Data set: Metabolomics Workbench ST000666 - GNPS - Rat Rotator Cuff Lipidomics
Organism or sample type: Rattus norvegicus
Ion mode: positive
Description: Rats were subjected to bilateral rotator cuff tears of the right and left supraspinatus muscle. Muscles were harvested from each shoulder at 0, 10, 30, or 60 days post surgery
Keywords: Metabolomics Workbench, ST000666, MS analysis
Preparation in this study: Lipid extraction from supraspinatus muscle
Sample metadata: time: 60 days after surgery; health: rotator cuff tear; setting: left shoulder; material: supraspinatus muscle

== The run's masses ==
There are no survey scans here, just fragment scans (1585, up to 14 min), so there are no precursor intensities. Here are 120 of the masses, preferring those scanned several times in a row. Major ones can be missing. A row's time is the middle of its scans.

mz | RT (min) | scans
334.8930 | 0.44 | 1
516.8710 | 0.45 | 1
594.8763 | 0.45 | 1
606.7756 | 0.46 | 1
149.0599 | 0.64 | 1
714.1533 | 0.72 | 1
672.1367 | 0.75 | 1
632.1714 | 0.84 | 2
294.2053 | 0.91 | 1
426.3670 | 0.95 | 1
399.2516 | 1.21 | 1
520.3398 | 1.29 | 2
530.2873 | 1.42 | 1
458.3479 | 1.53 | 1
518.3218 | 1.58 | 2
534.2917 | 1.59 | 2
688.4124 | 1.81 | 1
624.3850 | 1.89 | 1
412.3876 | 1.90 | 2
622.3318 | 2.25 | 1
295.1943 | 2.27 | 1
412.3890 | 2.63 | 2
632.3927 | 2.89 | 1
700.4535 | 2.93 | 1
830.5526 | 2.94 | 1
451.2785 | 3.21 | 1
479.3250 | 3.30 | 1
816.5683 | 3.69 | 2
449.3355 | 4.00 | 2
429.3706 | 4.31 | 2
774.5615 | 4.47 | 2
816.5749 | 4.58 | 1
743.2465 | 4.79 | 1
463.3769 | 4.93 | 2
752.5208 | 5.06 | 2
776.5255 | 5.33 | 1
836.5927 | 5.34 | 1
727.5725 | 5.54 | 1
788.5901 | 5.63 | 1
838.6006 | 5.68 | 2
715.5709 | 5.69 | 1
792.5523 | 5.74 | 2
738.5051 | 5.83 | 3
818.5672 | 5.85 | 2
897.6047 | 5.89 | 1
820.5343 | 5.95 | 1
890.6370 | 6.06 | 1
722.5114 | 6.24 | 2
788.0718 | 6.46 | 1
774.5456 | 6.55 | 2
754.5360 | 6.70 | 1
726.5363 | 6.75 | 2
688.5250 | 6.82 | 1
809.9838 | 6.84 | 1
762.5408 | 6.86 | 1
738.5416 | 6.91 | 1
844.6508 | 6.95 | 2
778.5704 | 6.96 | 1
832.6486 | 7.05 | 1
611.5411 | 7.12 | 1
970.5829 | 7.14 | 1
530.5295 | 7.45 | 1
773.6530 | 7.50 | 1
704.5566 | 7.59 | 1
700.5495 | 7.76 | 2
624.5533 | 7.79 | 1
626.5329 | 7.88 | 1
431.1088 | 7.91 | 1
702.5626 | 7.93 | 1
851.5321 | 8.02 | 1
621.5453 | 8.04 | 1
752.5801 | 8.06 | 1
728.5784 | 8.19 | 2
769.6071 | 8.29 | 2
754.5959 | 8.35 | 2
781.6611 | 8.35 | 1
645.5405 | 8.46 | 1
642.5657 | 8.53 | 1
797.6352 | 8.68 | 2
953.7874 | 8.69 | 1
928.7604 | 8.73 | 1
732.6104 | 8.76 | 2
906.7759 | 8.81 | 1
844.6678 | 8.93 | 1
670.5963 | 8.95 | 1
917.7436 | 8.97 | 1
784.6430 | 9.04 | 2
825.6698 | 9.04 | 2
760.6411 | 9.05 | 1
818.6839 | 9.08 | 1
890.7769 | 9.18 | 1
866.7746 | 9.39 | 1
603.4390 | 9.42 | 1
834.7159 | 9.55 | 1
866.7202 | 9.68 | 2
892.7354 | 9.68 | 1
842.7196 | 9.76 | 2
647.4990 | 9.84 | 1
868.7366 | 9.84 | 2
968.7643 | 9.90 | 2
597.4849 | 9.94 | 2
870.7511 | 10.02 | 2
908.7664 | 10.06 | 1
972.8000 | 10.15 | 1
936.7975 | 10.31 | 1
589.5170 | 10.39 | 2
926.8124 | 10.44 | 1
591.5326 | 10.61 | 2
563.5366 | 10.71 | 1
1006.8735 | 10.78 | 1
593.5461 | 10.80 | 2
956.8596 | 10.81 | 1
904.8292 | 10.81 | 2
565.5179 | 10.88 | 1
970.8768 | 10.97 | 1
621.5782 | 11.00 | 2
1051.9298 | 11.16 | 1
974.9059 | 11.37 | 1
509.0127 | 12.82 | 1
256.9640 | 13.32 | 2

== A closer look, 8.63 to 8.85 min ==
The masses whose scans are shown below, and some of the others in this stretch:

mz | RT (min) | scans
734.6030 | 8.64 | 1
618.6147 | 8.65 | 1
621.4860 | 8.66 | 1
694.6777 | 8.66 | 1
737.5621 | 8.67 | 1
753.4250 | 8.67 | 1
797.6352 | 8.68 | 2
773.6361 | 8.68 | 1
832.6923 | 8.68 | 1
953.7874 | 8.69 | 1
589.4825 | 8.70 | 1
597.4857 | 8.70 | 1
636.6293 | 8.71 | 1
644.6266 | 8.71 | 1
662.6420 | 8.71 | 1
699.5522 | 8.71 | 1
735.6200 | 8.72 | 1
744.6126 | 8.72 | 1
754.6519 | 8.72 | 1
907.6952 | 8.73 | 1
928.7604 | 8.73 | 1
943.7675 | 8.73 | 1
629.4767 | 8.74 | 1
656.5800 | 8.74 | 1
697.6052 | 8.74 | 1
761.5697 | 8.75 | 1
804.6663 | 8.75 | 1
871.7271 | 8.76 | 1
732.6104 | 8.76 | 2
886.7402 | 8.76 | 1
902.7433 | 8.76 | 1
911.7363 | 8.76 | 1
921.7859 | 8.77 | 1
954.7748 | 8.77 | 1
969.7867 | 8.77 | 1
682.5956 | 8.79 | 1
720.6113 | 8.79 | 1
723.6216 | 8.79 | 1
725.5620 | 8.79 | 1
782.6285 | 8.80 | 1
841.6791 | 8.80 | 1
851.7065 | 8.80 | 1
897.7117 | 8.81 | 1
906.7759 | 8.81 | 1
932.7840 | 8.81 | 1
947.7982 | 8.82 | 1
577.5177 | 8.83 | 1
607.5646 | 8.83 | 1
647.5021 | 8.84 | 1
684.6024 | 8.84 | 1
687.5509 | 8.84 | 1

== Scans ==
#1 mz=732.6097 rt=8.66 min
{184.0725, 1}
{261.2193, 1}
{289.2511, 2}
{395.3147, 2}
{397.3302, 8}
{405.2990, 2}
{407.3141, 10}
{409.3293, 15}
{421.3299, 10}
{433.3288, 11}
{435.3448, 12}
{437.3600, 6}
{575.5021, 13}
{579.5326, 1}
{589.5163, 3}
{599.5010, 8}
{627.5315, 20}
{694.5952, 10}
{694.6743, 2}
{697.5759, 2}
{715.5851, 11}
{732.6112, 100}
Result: Best ion formula, uncertain: C45H82NO6+. This scan alone may not settle the call. (p = 0.83).
Peak assignments: 289.2511: C20H33O+; 395.3147: C24H43O4+; 397.3302: C24H45O4+; 405.2990: C25H41O4+; 407.3141: C25H43O4+; 409.3293: C25H45O4+; 421.3299: C26H45O4+; 433.3288: C27H45O4+; 435.3448: C27H47O4+; 437.3600: C27H49O4+; 575.5021: C37H67O4+; 579.5326: C37H71O4+; 589.5163: C38H69O4+; 599.5010: C39H67O4+; 627.5315: C41H71O4+; 694.5952: C42H80NO6+; 697.5759: C45H77O5+; 715.5851: C45H79O6+; 732.6112: precursor

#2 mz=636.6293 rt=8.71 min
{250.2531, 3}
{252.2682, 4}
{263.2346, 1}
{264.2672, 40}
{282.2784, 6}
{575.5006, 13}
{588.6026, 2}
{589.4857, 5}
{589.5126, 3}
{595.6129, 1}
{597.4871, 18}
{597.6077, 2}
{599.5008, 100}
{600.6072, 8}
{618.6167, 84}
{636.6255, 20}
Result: Fragments are those of a ceramide. Mass fits Cer 18:1;O2/23:0, C41H81NO3, as [M+H]+.
Peak assignments: 264.2672: C18H34N+; 282.2784: C18H36NO+; 600.6072: C41H78NO+; 618.6167: C41H80NO2+; 636.6255: precursor

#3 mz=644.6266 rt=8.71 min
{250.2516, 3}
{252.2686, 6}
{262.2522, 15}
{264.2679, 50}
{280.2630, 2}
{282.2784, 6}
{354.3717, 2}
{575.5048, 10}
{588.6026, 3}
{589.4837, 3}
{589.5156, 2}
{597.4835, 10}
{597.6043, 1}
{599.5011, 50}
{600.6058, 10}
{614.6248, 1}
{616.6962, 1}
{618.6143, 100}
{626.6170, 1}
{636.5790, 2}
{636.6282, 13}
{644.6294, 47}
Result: Best ion formula, uncertain: C43H82NO2+. (p = 0.68).
Peak assignments: 252.2686: C17H34N+; 262.2522: C18H32N+; 264.2679: C18H34N+; 282.2784: C18H36NO+; 600.6058: C41H78NO+; 618.6143: C41H80NO2+; 644.6294: precursor

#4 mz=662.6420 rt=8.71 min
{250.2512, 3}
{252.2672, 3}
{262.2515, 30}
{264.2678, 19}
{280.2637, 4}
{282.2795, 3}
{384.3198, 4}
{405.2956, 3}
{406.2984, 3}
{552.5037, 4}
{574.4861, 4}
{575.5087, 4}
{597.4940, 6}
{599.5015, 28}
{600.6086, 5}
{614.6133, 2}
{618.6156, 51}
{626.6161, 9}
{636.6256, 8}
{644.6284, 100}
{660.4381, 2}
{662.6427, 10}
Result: Composition C43H84NO3+; not identified further. This scan alone may not settle the call.

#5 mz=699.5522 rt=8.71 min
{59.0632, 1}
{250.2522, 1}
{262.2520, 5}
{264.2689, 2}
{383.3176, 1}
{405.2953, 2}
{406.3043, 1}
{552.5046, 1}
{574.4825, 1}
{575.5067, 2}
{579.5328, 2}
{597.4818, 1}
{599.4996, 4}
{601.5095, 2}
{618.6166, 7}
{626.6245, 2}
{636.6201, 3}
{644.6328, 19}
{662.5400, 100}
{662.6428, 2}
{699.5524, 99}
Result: Likely inorganic or metal-containing ion. (p = 0.80)

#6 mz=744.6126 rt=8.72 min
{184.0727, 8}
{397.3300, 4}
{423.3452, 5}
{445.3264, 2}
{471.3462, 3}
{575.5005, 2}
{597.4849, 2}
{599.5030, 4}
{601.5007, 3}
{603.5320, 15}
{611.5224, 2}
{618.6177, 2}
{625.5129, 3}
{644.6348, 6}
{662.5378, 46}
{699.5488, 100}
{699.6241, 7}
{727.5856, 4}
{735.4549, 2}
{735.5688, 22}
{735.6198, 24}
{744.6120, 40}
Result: Best ion formula, uncertain: C46H82NO6+.

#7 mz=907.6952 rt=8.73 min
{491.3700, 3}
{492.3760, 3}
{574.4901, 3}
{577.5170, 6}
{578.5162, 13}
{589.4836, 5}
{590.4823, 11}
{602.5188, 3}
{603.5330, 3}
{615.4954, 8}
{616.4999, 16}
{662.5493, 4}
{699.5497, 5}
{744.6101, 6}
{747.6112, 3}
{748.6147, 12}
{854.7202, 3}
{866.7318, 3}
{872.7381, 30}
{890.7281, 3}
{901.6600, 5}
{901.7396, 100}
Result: Composition C55H96NaO8+; not identified further. This ion alone may not settle the call.

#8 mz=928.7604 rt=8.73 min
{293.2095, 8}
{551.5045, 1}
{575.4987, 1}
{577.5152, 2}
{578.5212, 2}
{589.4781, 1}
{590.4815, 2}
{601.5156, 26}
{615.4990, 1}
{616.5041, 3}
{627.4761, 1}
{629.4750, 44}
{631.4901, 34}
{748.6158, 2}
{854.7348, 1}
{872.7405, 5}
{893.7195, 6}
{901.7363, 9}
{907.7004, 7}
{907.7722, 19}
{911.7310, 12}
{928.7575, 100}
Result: Composition C57H102NO8+; not identified further. (p = 0.94).
Peak assignments: 293.2095: C18H29O3+; 577.5152: C37H69O4+; 590.4815: C36H64NO5+; 601.5156: C39H69O4+; 629.4750: C39H65O6+; 631.4901: C39H67O6+; 872.7405: C54H98NO7+; 893.7195: C57H97O7+; 901.7363: C55H99NO8+•; 911.7310: C57H99O8+; 928.7575: precursor

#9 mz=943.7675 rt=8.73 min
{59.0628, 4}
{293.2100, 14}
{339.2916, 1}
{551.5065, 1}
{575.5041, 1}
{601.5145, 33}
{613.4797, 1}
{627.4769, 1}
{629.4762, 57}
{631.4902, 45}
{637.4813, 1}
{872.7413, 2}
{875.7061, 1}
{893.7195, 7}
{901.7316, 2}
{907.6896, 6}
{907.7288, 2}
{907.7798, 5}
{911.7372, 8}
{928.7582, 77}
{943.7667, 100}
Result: Best ion formula, uncertain: C57H103N2O8+. This ion alone may not settle the call. (p = 0.82).
Peak assignments: 293.2100: C18H29O3+; 601.5145: C34H69N2O6+; 943.7667: precursor

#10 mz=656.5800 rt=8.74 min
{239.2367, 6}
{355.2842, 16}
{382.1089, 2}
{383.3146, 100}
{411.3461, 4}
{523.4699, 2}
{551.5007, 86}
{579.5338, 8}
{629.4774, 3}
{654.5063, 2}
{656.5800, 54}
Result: Likely formula C39H74O6 ([M+NH4]+, ion C39H78NO6+). (p = 0.99).
Peak assignments: 239.2367: C16H31O+; 355.2842: C21H39O4+; 383.3146: C23H43O4+; 551.5007: C35H67O4+; 579.5338: C37H71O4+; 656.5800: precursor

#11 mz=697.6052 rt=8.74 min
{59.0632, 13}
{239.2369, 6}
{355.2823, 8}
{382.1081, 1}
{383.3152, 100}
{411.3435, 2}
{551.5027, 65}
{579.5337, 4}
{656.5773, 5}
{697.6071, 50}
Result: Composition C41H81N2O6+; not identified further. This ion alone may not settle the call. (p = 0.94).
Peak assignments: 239.2369: C16H31O+; 355.2823: C21H39O4+; 383.3152: C23H43O4+; 551.5027: C35H67O4+; 579.5337: C37H71O4+; 697.6071: precursor

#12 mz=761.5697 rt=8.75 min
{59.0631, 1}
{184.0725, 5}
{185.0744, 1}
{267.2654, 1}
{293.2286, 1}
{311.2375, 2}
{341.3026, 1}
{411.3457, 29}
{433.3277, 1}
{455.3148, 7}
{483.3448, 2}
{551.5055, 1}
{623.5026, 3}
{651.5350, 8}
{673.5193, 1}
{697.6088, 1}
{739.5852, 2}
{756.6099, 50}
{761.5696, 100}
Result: Best ion formula, uncertain: C47H78NaO6+. This ion alone may not settle the call.

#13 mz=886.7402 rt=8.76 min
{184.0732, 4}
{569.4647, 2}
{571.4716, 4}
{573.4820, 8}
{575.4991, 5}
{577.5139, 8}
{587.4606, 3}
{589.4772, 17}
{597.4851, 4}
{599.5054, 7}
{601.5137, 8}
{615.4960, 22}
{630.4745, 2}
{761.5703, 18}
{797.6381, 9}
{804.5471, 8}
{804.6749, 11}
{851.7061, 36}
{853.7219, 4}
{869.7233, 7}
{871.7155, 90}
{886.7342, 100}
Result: Best ion formula, uncertain: C55H98NO7+. What was isolated is the M+2 isotope of that ion.

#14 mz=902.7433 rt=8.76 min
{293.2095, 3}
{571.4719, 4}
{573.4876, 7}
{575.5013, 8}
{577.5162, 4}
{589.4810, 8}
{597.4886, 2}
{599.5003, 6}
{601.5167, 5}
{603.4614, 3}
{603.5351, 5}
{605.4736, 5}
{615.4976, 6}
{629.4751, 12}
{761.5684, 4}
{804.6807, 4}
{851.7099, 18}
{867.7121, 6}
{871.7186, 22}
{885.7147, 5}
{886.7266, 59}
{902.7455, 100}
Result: Best ion formula, uncertain: C55H100NO8+.
Peak assignments: 293.2095: C18H29O3+; 571.4719: C37H63O4+; 573.4876: C37H65O4+; 575.5013: C37H67O4+; 577.5162: C37H69O4+; 589.4810: C37H65O5+; 597.4886: C39H65O4+; 599.5003: C39H67O4+; 601.5167: C39H69O4+; 603.4614: C37H63O6+; 603.5351: C39H71O4+; 605.4736: C37H65O6+; 615.4976: C39H67O5+; 629.4751: C39H65O6+; 867.7121: C55H95O7+; 885.7147: C55H97O8+; 886.7266: C55H98O8+•; 902.7455: precursor

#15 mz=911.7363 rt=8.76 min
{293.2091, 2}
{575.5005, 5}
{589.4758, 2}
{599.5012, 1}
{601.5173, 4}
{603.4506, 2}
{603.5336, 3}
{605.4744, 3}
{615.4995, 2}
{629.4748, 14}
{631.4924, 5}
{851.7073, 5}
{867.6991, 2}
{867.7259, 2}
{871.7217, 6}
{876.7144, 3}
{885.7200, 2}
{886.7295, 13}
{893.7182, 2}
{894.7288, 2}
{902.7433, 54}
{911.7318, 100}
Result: Best ion formula, uncertain: C57H99O8+. This ion alone may not settle the call.

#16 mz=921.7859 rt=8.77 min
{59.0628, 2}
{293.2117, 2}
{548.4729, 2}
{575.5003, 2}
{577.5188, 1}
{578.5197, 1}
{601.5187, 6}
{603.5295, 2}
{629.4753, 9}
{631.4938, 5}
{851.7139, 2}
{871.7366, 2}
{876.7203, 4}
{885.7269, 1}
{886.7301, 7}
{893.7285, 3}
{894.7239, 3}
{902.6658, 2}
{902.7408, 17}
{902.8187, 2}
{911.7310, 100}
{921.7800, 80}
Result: Best ion formula, uncertain: C55H105N2O8+. This ion alone may not settle the call. Some main peaks are unassigned, so the spectrum may be mixed.

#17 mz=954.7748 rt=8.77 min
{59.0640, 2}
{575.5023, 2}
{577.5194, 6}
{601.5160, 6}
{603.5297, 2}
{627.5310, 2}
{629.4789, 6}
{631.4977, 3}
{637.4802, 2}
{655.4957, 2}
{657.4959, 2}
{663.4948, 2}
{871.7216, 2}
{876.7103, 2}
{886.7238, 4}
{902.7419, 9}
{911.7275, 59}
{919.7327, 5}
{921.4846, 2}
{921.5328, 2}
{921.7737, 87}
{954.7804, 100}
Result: Best ion formula, uncertain: C59H104NO8+. This scan alone may not settle the call.

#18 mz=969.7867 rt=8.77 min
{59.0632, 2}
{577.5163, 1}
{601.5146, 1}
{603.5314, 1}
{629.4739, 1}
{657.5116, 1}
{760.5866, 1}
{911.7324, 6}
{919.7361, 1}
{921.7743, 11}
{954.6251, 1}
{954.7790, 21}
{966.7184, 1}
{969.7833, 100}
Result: Best ion formula, uncertain: C59H105N2O8+. This ion alone may not settle the call.

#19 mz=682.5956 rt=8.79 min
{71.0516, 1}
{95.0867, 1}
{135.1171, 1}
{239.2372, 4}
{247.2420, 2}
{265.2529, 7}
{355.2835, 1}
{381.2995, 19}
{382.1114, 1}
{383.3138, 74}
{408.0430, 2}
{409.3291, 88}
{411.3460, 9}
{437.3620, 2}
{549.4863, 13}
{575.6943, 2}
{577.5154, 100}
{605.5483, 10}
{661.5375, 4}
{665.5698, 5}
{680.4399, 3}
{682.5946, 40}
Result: [M+NH4]+ of TG 38:1, C41H76O6 (rule-based lipid annotation).
Peak assignments: 239.2372: C16H31O+; 265.2529: C18H33O+; 381.2995: C23H41O4+; 383.3138: C23H43O4+; 409.3291: C25H45O4+; 411.3460: C25H47O4+; 549.4863: C35H65O4+; 577.5154: C37H69O4+; 605.5483: C39H73O4+; 665.5698: C41H77O6+; 682.5946: precursor

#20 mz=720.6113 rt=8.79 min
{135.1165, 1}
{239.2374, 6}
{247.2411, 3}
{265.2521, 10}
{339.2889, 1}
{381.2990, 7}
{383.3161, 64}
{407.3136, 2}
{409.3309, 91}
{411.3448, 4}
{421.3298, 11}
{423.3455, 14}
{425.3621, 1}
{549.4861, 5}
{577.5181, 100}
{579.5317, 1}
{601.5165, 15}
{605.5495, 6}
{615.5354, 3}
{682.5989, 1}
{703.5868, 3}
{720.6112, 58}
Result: Best ion formula, uncertain: C44H82NO6+.
Peak assignments: 239.2374: C16H31O+; 265.2521: C18H33O+; 381.2990: C23H41O4+; 383.3161: C23H43O4+; 409.3309: C25H45O4+; 411.3448: C25H47O4+; 421.3298: C26H45O4+; 423.3455: C26H47O4+; 549.4861: C35H65O4+; 577.5181: C37H69O4+; 601.5165: C39H69O4+; 605.5495: C39H73O4+; 720.6112: precursor

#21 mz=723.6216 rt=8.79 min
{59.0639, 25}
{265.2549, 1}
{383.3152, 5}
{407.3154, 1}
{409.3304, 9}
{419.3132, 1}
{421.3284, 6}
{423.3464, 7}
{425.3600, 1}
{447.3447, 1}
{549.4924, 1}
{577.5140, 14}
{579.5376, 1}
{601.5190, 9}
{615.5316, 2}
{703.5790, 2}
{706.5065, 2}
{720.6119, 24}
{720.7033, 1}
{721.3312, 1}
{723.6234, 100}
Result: Best ion formula, uncertain: C43H83N2O6+. This ion alone may not settle the call. (p = 0.65).
Peak assignments: 383.3152: C23H43O4+; 409.3304: C25H45O4+; 423.3464: C26H47O4+; 577.5140: C32H69N2O6+; 601.5190: C34H69N2O6+; 723.6234: precursor

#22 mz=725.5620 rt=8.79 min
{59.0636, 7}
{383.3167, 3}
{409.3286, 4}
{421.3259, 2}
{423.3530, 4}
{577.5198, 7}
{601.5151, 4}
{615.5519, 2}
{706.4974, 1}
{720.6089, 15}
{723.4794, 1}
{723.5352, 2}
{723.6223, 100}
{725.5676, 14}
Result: Best ion formula, uncertain: C44H78NaO6+. This ion alone may not settle the call. Some main peaks are unassigned, so the spectrum may be mixed.

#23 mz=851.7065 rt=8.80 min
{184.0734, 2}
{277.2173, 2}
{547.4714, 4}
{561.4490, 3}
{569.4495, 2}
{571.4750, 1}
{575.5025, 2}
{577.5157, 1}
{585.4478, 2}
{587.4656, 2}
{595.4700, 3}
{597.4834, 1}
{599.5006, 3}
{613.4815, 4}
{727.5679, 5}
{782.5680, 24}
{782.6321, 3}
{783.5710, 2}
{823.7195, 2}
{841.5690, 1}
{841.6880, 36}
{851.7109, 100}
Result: Best ion formula, uncertain: C53H96NaO6+.

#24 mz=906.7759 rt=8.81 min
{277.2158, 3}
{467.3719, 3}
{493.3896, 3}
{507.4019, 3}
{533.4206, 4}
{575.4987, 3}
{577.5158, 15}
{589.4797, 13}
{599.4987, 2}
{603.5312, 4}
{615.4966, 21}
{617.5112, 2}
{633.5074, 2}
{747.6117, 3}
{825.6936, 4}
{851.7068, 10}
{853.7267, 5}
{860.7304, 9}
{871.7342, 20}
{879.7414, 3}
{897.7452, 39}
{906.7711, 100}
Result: Best ion formula, uncertain: C55H104NO8+.

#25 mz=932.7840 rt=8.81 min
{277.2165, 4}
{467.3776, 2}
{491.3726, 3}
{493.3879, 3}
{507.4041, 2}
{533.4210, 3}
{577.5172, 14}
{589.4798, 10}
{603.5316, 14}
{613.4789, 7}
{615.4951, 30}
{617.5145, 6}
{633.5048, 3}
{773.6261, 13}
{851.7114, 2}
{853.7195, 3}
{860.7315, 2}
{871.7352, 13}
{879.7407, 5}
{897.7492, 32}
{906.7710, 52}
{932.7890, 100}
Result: Composition C57H106NO8+; not identified further. This scan alone may not settle the call. (p = 0.96).
Peak assignments: 277.2165: C18H29O2+; 491.3726: C30H51O5+; 493.3879: C30H53O5+; 507.4041: C31H55O5+; 533.4210: C33H57O5+; 577.5172: C37H69O4+; 589.4798: C37H65O5+; 603.5316: C39H71O4+; 615.4951: C39H67O5+; 617.5145: C39H69O5+; 633.5048: C39H69O6+; 773.6261: C48H85O7+; 851.7114: C55H95O6+; 860.7315: C53H98NO7+; 871.7352: C55H99O7+; 879.7407: C57H99O6+; 897.7492: C57H101O7+; 906.7710: C55H104NO8+; 932.7890: precursor

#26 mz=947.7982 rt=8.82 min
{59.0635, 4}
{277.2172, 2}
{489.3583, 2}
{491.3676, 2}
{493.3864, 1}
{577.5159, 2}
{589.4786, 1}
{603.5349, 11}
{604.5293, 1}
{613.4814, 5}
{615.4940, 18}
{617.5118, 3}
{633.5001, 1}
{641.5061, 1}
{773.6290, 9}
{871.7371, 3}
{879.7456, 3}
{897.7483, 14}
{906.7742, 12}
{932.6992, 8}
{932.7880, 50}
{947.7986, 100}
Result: Best ion formula, uncertain: C57H107N2O8+. This ion alone may not settle the call.

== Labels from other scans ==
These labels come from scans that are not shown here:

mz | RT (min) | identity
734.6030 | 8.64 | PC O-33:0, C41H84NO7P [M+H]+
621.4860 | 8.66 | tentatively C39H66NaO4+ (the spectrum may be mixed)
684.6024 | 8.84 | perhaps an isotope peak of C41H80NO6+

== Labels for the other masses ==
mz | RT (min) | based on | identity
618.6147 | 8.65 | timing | probably [M+H-H2O]+ of the molecule that gives 636.6293 (Cer 18:1;O2/23:0)
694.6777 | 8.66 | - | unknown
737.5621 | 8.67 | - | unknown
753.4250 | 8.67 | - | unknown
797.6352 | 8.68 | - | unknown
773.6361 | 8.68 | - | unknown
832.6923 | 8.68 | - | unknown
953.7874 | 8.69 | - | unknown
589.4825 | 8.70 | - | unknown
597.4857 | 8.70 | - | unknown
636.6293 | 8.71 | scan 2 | Cer 18:1;O2/23:0, C41H81NO3 [M+H]+
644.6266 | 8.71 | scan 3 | tentatively C43H82NO2+
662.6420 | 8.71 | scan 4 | probably C43H84NO3+
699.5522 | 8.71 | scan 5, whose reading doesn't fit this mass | unknown
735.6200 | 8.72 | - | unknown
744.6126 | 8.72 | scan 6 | tentatively C46H82NO6+
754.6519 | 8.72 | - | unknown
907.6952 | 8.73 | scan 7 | probably C55H96NaO8+
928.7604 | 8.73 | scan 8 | C57H102NO8+
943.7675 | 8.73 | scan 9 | tentatively C57H103N2O8+
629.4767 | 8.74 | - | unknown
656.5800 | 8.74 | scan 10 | probably C39H74O6 [M+NH4]+
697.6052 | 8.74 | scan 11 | probably C41H81N2O6+
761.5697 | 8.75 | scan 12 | tentatively C47H78NaO6+
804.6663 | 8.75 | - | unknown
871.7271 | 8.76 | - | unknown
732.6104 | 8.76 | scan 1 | tentatively C45H82NO6+
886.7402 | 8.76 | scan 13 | perhaps an isotope peak of C55H98NO7+
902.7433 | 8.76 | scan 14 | tentatively C55H100NO8+
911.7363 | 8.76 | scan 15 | tentatively C57H99O8+
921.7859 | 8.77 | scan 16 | tentatively C55H105N2O8+ (the spectrum may be mixed)
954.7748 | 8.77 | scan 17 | tentatively C59H104NO8+
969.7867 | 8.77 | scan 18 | tentatively C59H105N2O8+
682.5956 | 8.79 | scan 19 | TG 38:1, C41H76O6 [M+NH4]+
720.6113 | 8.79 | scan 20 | tentatively C44H82NO6+
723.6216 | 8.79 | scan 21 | tentatively C43H83N2O6+
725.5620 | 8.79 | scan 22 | tentatively C44H78NaO6+ (the spectrum may be mixed)
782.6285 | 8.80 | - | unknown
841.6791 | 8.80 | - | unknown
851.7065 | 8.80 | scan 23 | tentatively C53H96NaO6+
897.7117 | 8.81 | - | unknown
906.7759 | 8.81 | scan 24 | tentatively C55H104NO8+
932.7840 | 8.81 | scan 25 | probably C57H106NO8+
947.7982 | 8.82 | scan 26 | tentatively C57H107N2O8+
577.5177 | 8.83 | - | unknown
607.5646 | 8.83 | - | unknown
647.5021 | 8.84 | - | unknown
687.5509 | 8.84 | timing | probably [M+Na]+ of the molecule that gives 682.5956 (TG 38:1)

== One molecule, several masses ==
- At 8.71 min, 2 masses probably come from one molecule, Cer 18:1;O2/23:0 (C41H81NO3): 636.6293 [M+H]+ and 618.6147 [M+H-H2O]+.
- At 8.79 min, 2 masses probably come from one molecule, TG 38:1 (C41H76O6): 682.5956 [M+NH4]+ and 687.5509 [M+Na]+.